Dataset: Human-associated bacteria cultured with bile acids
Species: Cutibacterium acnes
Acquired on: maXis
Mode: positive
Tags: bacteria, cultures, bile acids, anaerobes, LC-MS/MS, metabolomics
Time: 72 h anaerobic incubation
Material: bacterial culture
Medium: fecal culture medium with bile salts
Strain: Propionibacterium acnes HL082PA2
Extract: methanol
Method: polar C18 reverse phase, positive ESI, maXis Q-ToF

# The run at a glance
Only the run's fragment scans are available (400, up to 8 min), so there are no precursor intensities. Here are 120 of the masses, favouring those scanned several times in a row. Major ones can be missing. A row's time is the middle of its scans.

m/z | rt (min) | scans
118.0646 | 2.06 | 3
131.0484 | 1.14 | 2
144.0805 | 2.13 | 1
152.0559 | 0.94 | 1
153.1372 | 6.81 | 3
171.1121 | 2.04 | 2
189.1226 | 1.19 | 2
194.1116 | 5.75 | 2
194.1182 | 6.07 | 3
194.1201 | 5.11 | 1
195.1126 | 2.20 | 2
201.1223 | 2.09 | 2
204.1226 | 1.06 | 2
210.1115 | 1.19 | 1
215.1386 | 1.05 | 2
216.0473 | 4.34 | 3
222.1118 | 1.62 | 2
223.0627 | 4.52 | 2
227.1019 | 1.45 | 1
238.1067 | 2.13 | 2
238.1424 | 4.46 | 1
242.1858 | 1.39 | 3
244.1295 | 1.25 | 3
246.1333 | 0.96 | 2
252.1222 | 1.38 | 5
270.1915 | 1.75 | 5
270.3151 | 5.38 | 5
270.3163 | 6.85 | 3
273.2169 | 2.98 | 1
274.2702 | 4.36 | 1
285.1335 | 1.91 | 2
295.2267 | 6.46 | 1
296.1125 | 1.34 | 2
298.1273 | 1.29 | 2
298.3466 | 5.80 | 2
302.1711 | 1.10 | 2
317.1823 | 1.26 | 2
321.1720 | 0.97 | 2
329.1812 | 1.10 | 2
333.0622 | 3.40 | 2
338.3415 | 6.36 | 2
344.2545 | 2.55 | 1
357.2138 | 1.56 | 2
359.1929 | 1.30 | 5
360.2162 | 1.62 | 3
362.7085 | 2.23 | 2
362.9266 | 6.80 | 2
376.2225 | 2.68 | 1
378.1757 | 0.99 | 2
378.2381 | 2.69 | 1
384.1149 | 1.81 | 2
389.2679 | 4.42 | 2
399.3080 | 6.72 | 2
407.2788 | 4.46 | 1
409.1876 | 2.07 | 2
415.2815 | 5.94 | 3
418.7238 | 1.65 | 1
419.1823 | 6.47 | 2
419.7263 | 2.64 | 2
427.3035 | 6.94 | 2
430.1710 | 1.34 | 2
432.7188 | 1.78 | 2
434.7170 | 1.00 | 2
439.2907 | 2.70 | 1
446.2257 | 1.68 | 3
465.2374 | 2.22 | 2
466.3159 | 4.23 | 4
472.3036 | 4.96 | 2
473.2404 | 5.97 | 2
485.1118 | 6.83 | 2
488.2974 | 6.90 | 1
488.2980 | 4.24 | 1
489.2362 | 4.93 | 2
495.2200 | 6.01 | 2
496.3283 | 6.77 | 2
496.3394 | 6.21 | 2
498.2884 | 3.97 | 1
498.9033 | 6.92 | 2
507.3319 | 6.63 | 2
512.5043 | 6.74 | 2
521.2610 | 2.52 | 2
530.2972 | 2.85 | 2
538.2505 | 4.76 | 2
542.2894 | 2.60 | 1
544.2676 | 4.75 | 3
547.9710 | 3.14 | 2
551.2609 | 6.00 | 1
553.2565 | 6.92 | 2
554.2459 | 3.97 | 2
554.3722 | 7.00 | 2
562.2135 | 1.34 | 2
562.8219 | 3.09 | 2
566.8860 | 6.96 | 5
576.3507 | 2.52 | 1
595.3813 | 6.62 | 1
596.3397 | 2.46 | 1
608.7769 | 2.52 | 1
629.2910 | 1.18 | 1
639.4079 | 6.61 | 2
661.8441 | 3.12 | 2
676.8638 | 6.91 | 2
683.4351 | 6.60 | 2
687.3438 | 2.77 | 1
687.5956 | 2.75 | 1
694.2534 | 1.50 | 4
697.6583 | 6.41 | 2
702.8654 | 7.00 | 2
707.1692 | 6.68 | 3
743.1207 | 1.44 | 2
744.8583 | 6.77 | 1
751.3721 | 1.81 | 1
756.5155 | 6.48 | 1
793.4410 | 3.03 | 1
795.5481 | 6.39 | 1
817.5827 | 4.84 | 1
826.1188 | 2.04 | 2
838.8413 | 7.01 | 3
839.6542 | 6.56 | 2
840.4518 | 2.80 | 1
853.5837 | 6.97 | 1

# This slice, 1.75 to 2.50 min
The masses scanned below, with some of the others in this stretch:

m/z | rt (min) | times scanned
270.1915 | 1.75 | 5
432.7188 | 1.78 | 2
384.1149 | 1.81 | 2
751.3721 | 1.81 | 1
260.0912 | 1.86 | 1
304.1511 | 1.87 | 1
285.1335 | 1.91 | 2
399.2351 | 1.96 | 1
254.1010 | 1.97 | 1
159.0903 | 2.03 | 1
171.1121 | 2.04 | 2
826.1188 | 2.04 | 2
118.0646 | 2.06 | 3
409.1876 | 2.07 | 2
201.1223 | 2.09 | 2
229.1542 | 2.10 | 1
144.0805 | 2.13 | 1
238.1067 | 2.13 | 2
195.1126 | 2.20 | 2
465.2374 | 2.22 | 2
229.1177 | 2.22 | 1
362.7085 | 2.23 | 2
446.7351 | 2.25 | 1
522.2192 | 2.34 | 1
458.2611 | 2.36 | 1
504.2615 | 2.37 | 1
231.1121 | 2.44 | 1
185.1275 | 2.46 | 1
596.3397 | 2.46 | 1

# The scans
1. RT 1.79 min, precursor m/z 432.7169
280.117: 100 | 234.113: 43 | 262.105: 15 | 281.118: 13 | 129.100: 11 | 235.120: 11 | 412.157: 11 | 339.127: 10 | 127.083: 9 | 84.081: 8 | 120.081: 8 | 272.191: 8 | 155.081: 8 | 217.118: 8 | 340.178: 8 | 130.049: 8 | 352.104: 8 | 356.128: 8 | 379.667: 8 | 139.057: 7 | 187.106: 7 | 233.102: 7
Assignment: Low-mass fragments fit 130.049 C5H8NO3+, 120.081 C8H10N+, 84.081 C5H10N+.

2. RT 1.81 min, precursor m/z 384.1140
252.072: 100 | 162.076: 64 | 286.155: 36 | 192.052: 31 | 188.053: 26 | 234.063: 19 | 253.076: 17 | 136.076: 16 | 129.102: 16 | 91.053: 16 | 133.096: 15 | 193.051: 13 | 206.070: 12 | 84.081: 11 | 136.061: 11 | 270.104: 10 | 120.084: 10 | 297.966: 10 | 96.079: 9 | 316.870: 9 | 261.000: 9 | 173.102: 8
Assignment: Likely S-N6-succinyladenosine, O=C(O)CC(Nc1ncnc2c1ncn2C1OC(CO)C(O)C1O)C(=O)O (C14H17N5O8, [M+H]+).
Structure candidates for C14H17N5O8 [M+H]+, most likely first:
- S-N6-succinyladenosine, O=C(O)CC(Nc1ncnc2c1ncn2C1OC(CO)C(O)C1O)C(=O)O (82%)
- other (18%)
Peaks:
- 84.081: C5H10N+
- 91.053: C7H7+
- 96.079: C6H10N+
- 129.102: C6H13N2O+
- 133.096: C5H13N2O2+
- 136.076: C8H10NO+
- 173.102: C6H13N4O2+
- 188.053: C5H8N4O4+•
- 206.070: C13H8N3+
- 252.072: C9H10N5O4+ (piece *n1cnc2c(NC(CC(=O)O)C(=O)O)ncnc21)

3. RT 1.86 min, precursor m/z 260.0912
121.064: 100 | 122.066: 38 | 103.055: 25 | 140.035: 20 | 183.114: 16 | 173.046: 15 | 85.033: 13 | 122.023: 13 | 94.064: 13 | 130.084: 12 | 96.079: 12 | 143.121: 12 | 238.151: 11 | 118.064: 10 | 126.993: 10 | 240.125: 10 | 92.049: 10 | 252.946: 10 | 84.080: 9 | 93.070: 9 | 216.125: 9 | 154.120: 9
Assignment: C14H14NO4+; most likely C14H13NO4 as [M+H]+. No structure assigned.
Peaks:
- 92.049: C6H6N+
- 93.070: C7H9+
- 94.064: C6H8N+
- 103.055: C8H7+
- 118.064: C8H8N+
- 121.064: C8H9O+
- 122.023: C6H4NO2+
- 173.046: C10H7NO2+•

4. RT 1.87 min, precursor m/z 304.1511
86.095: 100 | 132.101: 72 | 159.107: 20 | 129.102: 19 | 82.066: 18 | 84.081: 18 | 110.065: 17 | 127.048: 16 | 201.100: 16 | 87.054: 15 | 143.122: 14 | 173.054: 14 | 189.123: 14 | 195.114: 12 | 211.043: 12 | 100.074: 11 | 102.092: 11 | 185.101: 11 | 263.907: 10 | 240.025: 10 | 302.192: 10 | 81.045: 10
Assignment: Composition C12H22N3O6+; not identified further. A better scan would help confirm this.
Structure candidates for C12H21N3O6 [M+H]+, most likely first:
- Asp-Gly-Leu, CC(C)CC(NC(=O)CNC(=O)C(N)CC(=O)O)C(=O)O (12%)
- Gly-Asp-Leu, CC(C)CC(NC(=O)C(CC(=O)O)NC(=O)CN)C(=O)O (8%)
- Asp-Gly-Ile, CCC(C)C(NC(=O)CNC(=O)C(N)CC(=O)O)C(=O)O (7%)
- Gly-Asp-Ile, CCC(C)C(NC(=O)C(CC(=O)O)NC(=O)CN)C(=O)O (6%)
- other (67%)
Peaks:
- 81.045: C4H5N2+
- 84.081: C5H10N+
- 86.095: C5H12N+
- 87.054: C3H7N2O+
- 102.092: C5H12NO+
- 129.102: C6H13N2O+
- 132.101: C6H14NO2+
- 173.054: C6H9N2O4+
- 189.123: C8H17N2O3+

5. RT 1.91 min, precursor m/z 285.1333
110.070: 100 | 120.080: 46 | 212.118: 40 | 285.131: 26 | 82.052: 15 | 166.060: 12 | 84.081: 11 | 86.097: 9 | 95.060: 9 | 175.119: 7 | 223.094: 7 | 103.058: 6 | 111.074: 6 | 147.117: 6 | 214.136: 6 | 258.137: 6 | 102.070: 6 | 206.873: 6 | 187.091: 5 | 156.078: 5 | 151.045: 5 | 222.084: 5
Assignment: [M+H]+ of C15H16N4O2; a weak lead is CYCLO(-HIS-PHE), O=C1NC(Cc2cnc[nH]2)C(=O)NC1Cc1ccccc1 or something close to it. Class: Carboxylic acids and derivatives.
Peaks:
- 84.081: C5H10N+
- 86.097: C5H12N+
- 95.060: C5H7N2+
- 110.070: C5H8N3+
- 120.080: C8H10N+
- 147.117: C11H15+
- 166.060: C7H8N3O2+
- 212.118: C13H14N3+ (loss of C2H3NO2)
- 285.131: C15H17N4O2+ precursor

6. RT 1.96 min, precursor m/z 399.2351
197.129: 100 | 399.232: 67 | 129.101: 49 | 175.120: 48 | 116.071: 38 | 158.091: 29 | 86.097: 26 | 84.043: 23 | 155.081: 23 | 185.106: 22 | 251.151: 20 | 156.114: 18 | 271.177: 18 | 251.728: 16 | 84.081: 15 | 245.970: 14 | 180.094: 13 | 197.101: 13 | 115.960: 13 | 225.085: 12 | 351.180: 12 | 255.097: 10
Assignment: C17H31N6O5+; most likely C17H30N6O5 as [M+H]+. No structure assigned. A better scan would help confirm this.
Structure candidates for C17H30N6O5 [M+H]+, most likely first:
- CC(C)CC(NC(=O)C1CCC(=O)N1)C(=O)NC(CCCN=C(N)N)C(=O)O (21%)
- Pyroglutamylisoleucylarginine, CCC(C)C(NC(=O)C1CCC(=O)N1)C(=O)NC(CCCN=C(N)N)C(=O)O (17%)
- other (62%)
Peaks:
- 84.043: C4H6NO+
- 84.081: C5H10N+
- 86.097: C5H12N+
- 116.071: C5H10NO2+
- 129.101: C6H13N2O+
- 155.081: C7H11N2O2+
- 158.091: C6H12N3O2+
- 185.106: C12H13N2+
- 197.101: C8H13N4O2+
- 197.129: C10H17N2O2+
- 251.151: C14H21NO3+•
- 255.097: C11H15N2O5+
- 399.232: C17H31N6O5+ precursor

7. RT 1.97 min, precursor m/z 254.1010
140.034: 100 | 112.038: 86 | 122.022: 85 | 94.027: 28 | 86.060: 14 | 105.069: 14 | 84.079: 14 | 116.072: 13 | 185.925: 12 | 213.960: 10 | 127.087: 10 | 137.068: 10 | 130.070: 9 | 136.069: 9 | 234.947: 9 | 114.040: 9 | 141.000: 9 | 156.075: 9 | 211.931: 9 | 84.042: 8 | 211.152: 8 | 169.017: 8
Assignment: Best ion formula, uncertain: C12H16NO5+.
Peaks:
- 84.079: C5H10N+
- 86.060: C4H8NO+
- 94.027: C5H4NO+
- 105.069: C8H9+
- 112.038: C5H6NO2+
- 122.022: C6H4NO2+
- 140.034: C6H6NO3+

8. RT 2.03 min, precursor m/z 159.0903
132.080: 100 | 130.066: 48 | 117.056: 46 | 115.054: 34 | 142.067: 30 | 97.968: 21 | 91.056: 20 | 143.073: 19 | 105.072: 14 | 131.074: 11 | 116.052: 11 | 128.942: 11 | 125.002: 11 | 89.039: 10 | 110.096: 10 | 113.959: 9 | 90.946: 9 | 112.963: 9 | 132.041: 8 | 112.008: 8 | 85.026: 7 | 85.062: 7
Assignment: C10H11N2+; most likely C10H10N2 as [M+H]+. No structure assigned. A better scan would help confirm this.
Structure candidates for C10H10N2 [M+H]+, most likely first:
- 1,2,3,4-tetrahydropyrrolo[2,3-b]indole, c1ccc2c3c([nH]c2c1)NCC3 (23%)
- 4-(1H-pyridin-4-ylidene)-1H-pyridine, C1=CC(=C2C=CNC=C2)C=CN1 (6%)
- 3-(aziridin-2-yl)-1H-indole, c1ccc2c(C3CN3)c[nH]c2c1 (4%)
- 1,2,3,4-tetrahydropyrrolo[3,4-b]indole, c1ccc2c3c([nH]c2c1)CNC3 (4%)
- 2-(1H-indol-3-yl)ethanimine, N=CCc1c[nH]c2ccccc12 (3%)
- other (60%)
Peaks:
- 115.054: C9H7+ (loss of CH4N2)
- 117.056: C8H7N+•
- 131.074: C9H9N+•
- 132.080: C9H10N+ (loss of HCN)
- 143.073: C10H9N+•

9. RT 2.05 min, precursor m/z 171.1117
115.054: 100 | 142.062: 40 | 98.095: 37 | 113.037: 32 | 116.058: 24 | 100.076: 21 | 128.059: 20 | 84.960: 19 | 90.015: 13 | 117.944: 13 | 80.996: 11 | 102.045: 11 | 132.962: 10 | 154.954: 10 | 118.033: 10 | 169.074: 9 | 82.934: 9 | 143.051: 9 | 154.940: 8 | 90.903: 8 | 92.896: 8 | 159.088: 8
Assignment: Composition C8H15N2O2+; not identified further. A better scan would help confirm this. Much of the strong signal is not assigned to this ion.

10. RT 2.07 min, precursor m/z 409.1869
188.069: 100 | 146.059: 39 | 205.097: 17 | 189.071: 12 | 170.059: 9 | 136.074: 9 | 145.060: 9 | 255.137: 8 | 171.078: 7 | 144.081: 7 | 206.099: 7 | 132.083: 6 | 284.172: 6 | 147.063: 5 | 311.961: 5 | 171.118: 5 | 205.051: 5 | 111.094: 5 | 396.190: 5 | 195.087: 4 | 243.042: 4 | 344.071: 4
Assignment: C22H25N4O4+; most likely C22H24N4O4 as [M+H]+. No structure assigned.
Peaks:
- 136.074: C8H10NO+
- 145.060: C5H9N2O3+
- 146.059: C9H8NO+
- 170.059: C11H8NO+
- 188.069: C11H10NO2+
- 195.087: C8H11N4O2+
- 205.097: C11H13N2O2+
- 255.137: C17H19O2+

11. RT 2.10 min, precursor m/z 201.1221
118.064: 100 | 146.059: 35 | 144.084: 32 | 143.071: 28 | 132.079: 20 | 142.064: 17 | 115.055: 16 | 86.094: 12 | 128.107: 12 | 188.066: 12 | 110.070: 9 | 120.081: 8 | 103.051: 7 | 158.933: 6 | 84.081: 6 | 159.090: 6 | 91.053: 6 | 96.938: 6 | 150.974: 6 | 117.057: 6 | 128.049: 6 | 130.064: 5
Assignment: Best ion formula, uncertain: C9H17N2O3+. A better scan would help confirm this.

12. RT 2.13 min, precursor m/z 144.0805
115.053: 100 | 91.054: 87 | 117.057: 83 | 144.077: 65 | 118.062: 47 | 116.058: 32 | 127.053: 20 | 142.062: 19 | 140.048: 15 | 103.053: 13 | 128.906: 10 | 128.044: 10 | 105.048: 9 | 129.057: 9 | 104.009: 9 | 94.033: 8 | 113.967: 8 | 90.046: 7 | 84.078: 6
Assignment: Formula candidates: C10H10N+, score 0.95. If C10H10N+: assigned ions: 127.053 C10H7+, 115.053 C9H7+, 103.053 C8H7+, 91.054 C7H7+. Precursor loses NH3 to 127.053.

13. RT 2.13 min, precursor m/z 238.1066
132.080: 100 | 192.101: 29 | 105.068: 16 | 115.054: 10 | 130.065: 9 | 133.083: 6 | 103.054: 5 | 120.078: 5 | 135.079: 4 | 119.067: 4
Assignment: [M+H]+ of C12H15NO4; a weak lead is 2-[(2-methoxyacetyl)amino]-3-phenylpropanoic acid, COCC(=O)NC(Cc1ccccc1)C(=O)O or something close to it. Class: Carboxylic acids and derivatives.
Structure candidates for C12H15NO4 [M+H]+, most likely first:
- 2-[(2-methoxyacetyl)amino]-3-phenylpropanoic acid, COCC(=O)NC(Cc1ccccc1)C(=O)O (34%)
- N-lactoyl-phenylalanine, CC(O)C(=O)NC(Cc1ccccc1)C(=O)O (5%)
- other (61%)
Peaks:
- 103.054: C8H7+
- 105.068: C8H9+
- 115.054: C9H7+
- 130.065: C9H8N+
- 132.080: C9H10N+
- 135.079: C9H11O+
- 192.101: C11H14NO2+ (loss of CH2O2)

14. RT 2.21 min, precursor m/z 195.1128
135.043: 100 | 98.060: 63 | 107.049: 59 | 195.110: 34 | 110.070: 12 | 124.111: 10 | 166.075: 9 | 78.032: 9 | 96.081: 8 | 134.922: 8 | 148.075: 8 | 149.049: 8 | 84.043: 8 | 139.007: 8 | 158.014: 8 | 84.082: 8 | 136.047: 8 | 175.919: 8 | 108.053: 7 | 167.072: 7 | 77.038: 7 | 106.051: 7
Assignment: Best ion formula, uncertain: C10H15N2O2+.
Peaks:
- 77.038: C6H5+
- 96.081: C6H10N+ (loss of C4H5NO2)
- 98.060: C5H8NO+ (loss of C5H7NO)
- 107.049: C7H7O+ (loss of C3H8N2O)
- 124.111: C8H14N+ (loss of C2HNO2)
- 135.043: C8H7O2+ (loss of C2H8N2)
- 148.075: C9H10NO+ (loss of CH5NO)
- 195.110: C10H15N2O2+ precursor

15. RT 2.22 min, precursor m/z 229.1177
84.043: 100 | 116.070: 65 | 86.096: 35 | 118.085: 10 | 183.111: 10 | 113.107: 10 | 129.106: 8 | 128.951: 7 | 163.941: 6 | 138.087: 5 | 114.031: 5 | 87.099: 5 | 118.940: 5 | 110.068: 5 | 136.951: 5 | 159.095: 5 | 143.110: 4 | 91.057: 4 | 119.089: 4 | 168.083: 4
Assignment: C10H17N2O4+; most likely C10H16N2O4 as [M+H]+. No structure assigned. Class: Carboxylic acids and derivatives.
Peaks:
- 84.043: C4H6NO+
- 86.096: C5H12N+
- 113.107: C6H13N2+
- 116.070: C5H10NO2+
- 118.085: C5H12NO2+
- 183.111: C9H15N2O2+ (loss of CH2O2)

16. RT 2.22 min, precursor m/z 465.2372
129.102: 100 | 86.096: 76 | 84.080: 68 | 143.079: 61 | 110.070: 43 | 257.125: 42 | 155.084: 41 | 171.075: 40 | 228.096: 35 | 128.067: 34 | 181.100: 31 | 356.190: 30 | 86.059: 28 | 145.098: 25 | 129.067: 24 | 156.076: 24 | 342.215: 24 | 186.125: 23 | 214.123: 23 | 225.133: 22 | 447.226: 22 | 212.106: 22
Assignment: Precursor loses H2O to 447.226. Low-mass fragments fit 86.096 C5H12N+, 86.059 C4H8NO+, 84.080 C5H10N+.

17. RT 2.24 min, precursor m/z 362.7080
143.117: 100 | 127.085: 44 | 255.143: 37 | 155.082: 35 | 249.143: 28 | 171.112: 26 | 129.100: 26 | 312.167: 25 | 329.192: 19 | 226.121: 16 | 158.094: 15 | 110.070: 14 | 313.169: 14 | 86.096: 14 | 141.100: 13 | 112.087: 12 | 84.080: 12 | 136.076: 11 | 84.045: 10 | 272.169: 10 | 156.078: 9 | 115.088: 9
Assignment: Low-mass fragments fit 86.096 C5H12N+, 84.080 C5H10N+, 84.045 C4H6NO+.

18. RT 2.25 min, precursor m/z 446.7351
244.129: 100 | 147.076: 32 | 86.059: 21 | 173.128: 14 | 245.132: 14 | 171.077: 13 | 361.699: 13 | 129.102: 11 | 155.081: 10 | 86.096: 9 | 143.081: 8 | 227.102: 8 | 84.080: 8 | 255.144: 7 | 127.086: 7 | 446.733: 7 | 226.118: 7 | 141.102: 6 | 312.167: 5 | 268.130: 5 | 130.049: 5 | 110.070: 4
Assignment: Low-mass fragments fit 143.081 C6H11N2O2+, 86.096 C5H12N+, 86.059 C4H8NO+, 84.080 C5H10N+.

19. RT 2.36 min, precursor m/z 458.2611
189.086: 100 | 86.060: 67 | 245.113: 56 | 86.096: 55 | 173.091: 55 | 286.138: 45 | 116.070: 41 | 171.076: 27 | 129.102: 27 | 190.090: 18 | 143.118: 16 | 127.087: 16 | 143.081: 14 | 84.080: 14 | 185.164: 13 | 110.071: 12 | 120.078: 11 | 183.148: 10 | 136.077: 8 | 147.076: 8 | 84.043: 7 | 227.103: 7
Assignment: C20H36N5O7+; most likely C20H35N5O7 as [M+H]+. No structure assigned. Class: Carboxylic acids and derivatives. A better scan would help confirm this.
Peaks:
- 84.080: C5H10N+
- 86.060: C4H8NO+
- 86.096: C5H12N+
- 110.071: C5H8N3+
- 116.070: C5H10NO2+
- 127.087: C6H11N2O+
- 129.102: C6H13N2O+
- 143.081: C6H11N2O2+
- 143.118: C7H15N2O+
- 147.076: C5H11N2O3+
- 171.076: C7H11N2O3+
- 173.091: C7H13N2O3+
- 183.148: C10H19N2O+
- 185.164: C10H21N2O+
- 189.086: C7H13N2O4+
- 227.103: C10H15N2O4+
- 245.113: C10H17N2O5+
- 286.138: C12H20N3O5+

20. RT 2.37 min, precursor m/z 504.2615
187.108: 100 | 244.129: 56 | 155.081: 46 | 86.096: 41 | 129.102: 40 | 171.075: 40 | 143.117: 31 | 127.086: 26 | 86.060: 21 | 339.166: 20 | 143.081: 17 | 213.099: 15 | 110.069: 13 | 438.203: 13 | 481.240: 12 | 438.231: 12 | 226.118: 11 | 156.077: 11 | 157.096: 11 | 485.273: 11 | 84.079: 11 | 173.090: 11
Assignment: Low-mass fragments fit 86.096 C5H12N+, 86.060 C4H8NO+, 84.079 C5H10N+.

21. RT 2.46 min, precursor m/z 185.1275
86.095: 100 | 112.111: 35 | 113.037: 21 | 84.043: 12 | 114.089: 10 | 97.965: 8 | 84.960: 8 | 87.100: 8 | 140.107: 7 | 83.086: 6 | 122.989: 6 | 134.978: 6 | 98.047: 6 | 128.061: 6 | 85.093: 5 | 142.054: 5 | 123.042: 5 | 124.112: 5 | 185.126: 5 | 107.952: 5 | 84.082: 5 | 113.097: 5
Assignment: Best ion formula, uncertain: C9H17N2O2+. Class: Carboxylic acids and derivatives.
Peaks:
- 83.086: C6H11+
- 84.043: C4H6NO+
- 86.095: C5H12N+ (loss of C4H5NO2)
- 112.111: C7H14N+ (loss of C2H3NO2)
- 124.112: C8H14N+ (loss of CH3NO2)
- 140.107: C8H14NO+ (loss of CH3NO)
- 185.126: C9H17N2O2+ precursor

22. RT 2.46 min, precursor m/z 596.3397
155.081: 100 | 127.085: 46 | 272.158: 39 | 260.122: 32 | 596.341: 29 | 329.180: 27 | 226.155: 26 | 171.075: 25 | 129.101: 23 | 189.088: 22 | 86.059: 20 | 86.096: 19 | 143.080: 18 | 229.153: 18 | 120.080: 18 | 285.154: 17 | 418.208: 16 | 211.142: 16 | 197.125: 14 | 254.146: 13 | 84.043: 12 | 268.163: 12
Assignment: Best ion formula, uncertain: C27H46N7O8+.
Peaks:
- 84.043: C4H6NO+
- 86.096: C5H12N+
- 120.080: C8H10N+
- 129.101: C6H13N2O+
- 143.080: C6H11N2O2+
- 155.081: C7H11N2O2+
- 171.075: C7H11N2O3+
- 189.088: C8H9N6+
- 197.125: C8H15N5O+•
- 211.142: C11H19N2O2+
- 226.155: C11H20N3O2+
- 229.153: C11H21N2O3+
- 272.158: C12H22N3O4+
- 329.180: C14H25N4O5+
- 596.341: C27H46N7O8+ precursor

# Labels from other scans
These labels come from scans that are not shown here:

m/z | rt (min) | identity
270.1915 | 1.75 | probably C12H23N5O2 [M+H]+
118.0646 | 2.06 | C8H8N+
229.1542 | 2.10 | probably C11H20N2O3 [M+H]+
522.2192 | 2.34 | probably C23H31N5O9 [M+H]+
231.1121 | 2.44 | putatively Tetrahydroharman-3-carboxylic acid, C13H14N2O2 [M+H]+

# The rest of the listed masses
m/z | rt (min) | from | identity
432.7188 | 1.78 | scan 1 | unknown
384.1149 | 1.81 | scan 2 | likely S-N6-succinyladenosine, C14H17N5O8 [M+H]+
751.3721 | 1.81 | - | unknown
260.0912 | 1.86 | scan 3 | probably C14H13NO4 [M+H]+
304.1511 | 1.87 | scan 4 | probably C12H22N3O6+
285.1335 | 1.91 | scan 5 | tentatively CYCLO(-HIS-PHE) or an isomer, C15H16N4O2 [M+H]+
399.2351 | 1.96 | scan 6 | probably C17H30N6O5 [M+H]+
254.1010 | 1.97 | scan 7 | tentatively C12H16NO5+
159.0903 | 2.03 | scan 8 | probably C10H10N2 [M+H]+
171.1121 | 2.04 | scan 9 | probably C8H15N2O2+ (the spectrum may be mixed)
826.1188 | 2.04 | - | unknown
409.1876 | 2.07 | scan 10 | probably C22H24N4O4 [M+H]+
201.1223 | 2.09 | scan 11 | tentatively C9H17N2O3+
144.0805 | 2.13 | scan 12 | unknown
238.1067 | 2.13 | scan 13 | tentatively 2-[(2-methoxyacetyl)amino]-3-phenylpropanoic acid or an isomer, C12H15NO4 [M+H]+
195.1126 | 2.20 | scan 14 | tentatively C10H15N2O2+
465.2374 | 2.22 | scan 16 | unknown
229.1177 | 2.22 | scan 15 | probably C10H16N2O4 [M+H]+
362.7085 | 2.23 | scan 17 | unknown
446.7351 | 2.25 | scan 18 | unknown
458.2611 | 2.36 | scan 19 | probably C20H35N5O7 [M+H]+
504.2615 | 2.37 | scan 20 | unknown
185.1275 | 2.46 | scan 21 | tentatively C9H17N2O2+
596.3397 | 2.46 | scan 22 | tentatively C27H46N7O8+